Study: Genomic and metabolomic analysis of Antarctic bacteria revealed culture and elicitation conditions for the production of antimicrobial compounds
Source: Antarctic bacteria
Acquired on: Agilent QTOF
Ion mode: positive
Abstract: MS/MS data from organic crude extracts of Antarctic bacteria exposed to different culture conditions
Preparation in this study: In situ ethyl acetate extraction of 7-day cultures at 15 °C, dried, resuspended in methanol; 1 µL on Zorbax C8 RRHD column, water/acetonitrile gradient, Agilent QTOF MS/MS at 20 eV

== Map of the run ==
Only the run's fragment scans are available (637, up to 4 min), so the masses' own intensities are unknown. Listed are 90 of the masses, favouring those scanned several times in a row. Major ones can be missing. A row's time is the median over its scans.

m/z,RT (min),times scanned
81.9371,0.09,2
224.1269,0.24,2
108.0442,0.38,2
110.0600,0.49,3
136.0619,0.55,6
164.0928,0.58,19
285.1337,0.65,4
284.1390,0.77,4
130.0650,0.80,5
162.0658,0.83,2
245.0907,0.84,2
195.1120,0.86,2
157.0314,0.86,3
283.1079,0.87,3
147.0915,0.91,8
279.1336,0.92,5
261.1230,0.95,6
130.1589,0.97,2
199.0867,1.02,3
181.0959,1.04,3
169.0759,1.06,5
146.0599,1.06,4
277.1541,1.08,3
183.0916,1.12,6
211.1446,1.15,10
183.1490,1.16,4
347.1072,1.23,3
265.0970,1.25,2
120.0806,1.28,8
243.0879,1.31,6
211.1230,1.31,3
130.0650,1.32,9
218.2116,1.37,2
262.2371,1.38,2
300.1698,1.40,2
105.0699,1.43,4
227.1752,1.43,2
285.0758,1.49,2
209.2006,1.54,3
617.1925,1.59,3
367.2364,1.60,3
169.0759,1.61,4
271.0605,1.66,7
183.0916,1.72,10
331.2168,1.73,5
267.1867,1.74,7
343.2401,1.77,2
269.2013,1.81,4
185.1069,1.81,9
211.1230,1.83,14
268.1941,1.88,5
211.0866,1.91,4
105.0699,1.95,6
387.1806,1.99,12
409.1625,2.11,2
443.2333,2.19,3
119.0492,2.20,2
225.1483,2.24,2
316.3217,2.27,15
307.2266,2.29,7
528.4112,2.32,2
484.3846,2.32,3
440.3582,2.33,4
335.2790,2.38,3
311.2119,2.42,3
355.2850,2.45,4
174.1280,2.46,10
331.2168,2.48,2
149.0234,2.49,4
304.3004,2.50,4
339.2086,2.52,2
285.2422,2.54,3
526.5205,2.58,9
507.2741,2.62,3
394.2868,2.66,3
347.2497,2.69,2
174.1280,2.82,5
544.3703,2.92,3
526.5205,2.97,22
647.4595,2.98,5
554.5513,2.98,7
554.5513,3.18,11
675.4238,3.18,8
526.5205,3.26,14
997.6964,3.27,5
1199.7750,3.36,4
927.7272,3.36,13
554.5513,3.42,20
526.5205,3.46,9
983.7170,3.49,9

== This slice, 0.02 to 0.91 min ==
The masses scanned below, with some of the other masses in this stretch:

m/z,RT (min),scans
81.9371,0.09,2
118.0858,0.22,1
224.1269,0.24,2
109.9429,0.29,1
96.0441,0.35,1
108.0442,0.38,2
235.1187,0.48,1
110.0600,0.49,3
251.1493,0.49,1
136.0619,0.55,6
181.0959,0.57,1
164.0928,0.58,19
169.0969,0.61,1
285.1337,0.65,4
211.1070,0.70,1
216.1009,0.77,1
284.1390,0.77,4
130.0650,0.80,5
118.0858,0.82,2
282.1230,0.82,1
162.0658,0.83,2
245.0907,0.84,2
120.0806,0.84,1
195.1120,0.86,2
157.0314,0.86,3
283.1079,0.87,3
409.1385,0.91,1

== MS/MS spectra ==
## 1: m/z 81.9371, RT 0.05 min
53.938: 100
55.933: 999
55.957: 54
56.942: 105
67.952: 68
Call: Likely inorganic or metal-containing ion. Estimated probability 0.80.

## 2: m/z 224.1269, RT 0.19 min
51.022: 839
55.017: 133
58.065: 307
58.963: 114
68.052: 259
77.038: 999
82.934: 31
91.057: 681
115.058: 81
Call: Composition C12H18NO3+; not identified further. This scan alone may not settle the call. Estimated probability 0.98.
Peak assignments:
m/z 77.038 C6H5+ (loss of C6H13NO3)
m/z 58.065 C3H8N+ (loss of C9H10O3)
m/z 55.017 C3H3O+ (loss of C9H15NO2)
m/z 51.022 C4H3+ (loss of C8H15NO3)

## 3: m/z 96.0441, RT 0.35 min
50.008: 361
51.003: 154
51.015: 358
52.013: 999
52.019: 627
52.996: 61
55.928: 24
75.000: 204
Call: Likely formula C5H5NO ([M+H]+, ion C5H6NO+). Some main peaks are unassigned, so the spectrum may be mixed.

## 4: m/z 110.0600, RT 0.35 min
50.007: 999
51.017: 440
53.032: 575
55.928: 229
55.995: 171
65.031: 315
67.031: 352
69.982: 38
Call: Composition C6H8NO+; not identified further. This scan alone may not settle the call. Some main peaks are unassigned, so the spectrum may be mixed.

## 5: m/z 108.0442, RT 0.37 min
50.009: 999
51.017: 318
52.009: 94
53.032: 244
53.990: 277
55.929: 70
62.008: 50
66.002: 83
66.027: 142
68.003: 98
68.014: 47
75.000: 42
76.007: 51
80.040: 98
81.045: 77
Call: Tentative composition C6H6NO+. This scan alone may not settle the call. Some main peaks are unassigned, so the spectrum may be mixed.

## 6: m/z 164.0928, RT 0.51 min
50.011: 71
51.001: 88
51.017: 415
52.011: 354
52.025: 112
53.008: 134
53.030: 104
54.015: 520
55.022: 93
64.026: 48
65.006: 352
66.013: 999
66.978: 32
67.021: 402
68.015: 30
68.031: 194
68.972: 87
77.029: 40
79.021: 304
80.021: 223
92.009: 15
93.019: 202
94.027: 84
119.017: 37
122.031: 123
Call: Composition C7H10N5+; not identified further. This scan alone may not settle the call. Some main peaks are unassigned, so the spectrum may be mixed.

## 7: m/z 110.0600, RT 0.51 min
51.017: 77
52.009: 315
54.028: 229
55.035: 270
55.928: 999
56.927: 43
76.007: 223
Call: Composition C6H8NO+; not identified further. Some main peaks are unassigned, so the spectrum may be mixed.

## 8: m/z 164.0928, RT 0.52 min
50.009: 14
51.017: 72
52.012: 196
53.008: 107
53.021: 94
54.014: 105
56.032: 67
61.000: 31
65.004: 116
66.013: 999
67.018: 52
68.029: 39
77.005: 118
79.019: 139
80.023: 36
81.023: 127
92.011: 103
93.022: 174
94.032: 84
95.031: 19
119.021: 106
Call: Tentative composition C7H10N5+. This scan alone may not settle the call. Some main peaks are unassigned, so the spectrum may be mixed.

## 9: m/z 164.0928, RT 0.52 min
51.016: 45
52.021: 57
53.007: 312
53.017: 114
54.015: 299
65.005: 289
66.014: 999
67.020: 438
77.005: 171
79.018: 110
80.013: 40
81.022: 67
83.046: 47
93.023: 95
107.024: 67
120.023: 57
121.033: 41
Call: Composition C7H10N5+; not identified further. This scan alone may not settle the call. Some main peaks are unassigned, so the spectrum may be mixed.

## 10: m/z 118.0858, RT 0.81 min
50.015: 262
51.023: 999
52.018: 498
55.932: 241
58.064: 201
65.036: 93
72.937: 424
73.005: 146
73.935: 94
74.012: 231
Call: Tentative composition C5H12NO2+. Estimated probability 0.57.
Peak assignments:
m/z 58.064 C3H8N+ (loss of C2H4O2)
m/z 52.018 C3H2N+
m/z 51.023 C4H3+

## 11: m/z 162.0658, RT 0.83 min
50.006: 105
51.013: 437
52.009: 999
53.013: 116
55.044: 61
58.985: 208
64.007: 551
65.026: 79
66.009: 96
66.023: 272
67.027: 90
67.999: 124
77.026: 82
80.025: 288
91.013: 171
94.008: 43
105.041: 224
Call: Composition C8H8N3O+; not identified further. This scan alone may not settle the call. Some main peaks are unassigned, so the spectrum may be mixed.

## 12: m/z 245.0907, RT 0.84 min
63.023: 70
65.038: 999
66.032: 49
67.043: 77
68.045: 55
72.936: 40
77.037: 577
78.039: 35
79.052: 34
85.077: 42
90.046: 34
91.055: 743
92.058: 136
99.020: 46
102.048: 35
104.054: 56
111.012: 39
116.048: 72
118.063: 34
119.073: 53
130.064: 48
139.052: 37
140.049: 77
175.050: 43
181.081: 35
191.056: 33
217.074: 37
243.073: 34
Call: Candidate ion formulas, none certain: C13H13N2O3+ 0.85. Top candidate: [M+H]+ of C13H12N2O3. If C13H13N2O3+: peaks explained: 175.050 C9H7N2O2+, 140.049 C10H6N+, 130.064 C9H8N+, 116.048 C8H6N+, 91.055 C7H7+, 77.037 C6H5+, 66.032 C4H4N+, 65.038 C5H5+, 63.023 C5H3+. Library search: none.

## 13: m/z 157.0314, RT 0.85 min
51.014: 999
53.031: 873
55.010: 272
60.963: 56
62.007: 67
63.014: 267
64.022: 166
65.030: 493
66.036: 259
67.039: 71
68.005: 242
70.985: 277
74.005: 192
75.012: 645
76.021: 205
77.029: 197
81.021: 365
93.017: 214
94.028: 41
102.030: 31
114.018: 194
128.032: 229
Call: Composition C7H9O2S+; not identified further. This scan alone may not settle the call. Some main peaks are unassigned, so the spectrum may be mixed.

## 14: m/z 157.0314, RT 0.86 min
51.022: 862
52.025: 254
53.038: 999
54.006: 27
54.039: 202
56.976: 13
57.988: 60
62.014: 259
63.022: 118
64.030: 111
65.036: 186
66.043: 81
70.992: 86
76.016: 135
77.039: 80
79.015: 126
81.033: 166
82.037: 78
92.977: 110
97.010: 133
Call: Tentative composition C7H9O2S+. Estimated probability 0.55.
Peak assignments:
m/z 97.010 C5H5S+ (loss of C2H4O2)
m/z 81.033 C5H5O+ (loss of C2H4OS)
m/z 77.039 C6H5+ (loss of CH4O2S)
m/z 63.022 C5H3+ (loss of C2H6O2S)
m/z 53.038 C4H5+ (loss of C3H4O2S)
m/z 51.022 C4H3+ (loss of C3H6O2S)
Chance of each structure for C7H8O2S [M+H]+:
Furfuryl thioacetate, CC(=O)SCc1ccco1 (32%)
1-(3-Hydroxy-5-methyl-2-thienyl)ethanone, CC(=O)c1sc(C)cc1O (3%)
something else (65%)

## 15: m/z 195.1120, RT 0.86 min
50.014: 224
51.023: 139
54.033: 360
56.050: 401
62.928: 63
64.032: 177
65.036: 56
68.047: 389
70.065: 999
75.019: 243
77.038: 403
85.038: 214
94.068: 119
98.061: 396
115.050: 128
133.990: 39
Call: Tentative composition C10H15N2O2+. Estimated probability 0.74.
Peak assignments:
m/z 115.050 C4H7N2O2+ (loss of C6H8)
m/z 98.061 C5H8NO+ (loss of C5H7NO)
m/z 85.038 C3H5N2O+ (loss of C7H10O)
m/z 77.038 C6H5+ (loss of C4H10N2O2)
m/z 70.065 C4H8N+ (loss of C6H7NO2)
m/z 56.050 C3H6N+ (loss of C7H9NO2)
m/z 54.033 C3H4N+ (loss of C7H11NO2)
m/z 51.023 C4H3+ (loss of C6H12N2O2)
Chance of each structure for C10H14N2O2 [M+H]+:
O=C1C2CCCN2C(=O)C2CCCN12 (29%)
6-(3-methyl-5-oxo-2H-pyrrol-1-yl)piperidin-2-one, CC1=CC(=O)N(C2CCCC(=O)N2)C1 (9%)
something else (62%)

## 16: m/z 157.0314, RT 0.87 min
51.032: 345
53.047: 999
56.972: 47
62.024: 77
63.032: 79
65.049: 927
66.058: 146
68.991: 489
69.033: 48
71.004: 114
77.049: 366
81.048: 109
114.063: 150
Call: Composition C7H9O2S+; not identified further. This scan alone may not settle the call. Some main peaks are unassigned, so the spectrum may be mixed.

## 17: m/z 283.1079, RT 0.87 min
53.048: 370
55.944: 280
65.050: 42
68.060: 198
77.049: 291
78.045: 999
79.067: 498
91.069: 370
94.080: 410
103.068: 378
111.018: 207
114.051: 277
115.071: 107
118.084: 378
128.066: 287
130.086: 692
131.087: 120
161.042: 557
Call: Tentative composition C16H15N2O3+. This scan alone may not settle the call. Some main peaks are unassigned, so the spectrum may be mixed.

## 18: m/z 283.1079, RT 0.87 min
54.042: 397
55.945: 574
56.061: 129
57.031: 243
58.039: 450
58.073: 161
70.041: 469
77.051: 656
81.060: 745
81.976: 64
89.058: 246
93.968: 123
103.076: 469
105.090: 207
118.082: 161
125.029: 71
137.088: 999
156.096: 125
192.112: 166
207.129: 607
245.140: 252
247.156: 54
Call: Tentative composition C16H15N2O3+. This scan alone may not settle the call. Some main peaks are unassigned, so the spectrum may be mixed.

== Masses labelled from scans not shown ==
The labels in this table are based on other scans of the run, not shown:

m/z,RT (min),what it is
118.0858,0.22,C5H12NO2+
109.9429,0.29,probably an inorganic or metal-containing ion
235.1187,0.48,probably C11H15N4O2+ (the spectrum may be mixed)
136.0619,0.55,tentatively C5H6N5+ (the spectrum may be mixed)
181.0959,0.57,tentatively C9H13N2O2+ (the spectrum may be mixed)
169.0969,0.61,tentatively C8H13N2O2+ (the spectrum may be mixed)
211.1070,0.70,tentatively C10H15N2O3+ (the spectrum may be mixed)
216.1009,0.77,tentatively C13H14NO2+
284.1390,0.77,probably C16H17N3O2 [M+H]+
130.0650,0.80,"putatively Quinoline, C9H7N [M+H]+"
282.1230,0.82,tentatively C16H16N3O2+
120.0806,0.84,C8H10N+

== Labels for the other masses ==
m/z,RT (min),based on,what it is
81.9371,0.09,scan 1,probably an inorganic or metal-containing ion
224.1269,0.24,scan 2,probably C12H18NO3+
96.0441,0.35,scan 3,probably C5H5NO [M+H]+ (the spectrum may be mixed)
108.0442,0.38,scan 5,tentatively C6H6NO+ (the spectrum may be mixed)
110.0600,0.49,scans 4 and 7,probably C6H8NO+ (the spectrum may be mixed)
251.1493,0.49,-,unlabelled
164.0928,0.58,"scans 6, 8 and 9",probably C7H10N5+ (the spectrum may be mixed)
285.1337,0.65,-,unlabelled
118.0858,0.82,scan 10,tentatively C5H12NO2+
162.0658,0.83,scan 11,probably C8H8N3O+ (the spectrum may be mixed)
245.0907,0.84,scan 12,unlabelled
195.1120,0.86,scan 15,tentatively C10H15N2O2+
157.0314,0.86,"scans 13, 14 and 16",probably C7H9O2S+ (the spectrum may be mixed)
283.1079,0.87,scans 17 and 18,tentatively C16H15N2O3+ (the spectrum may be mixed)
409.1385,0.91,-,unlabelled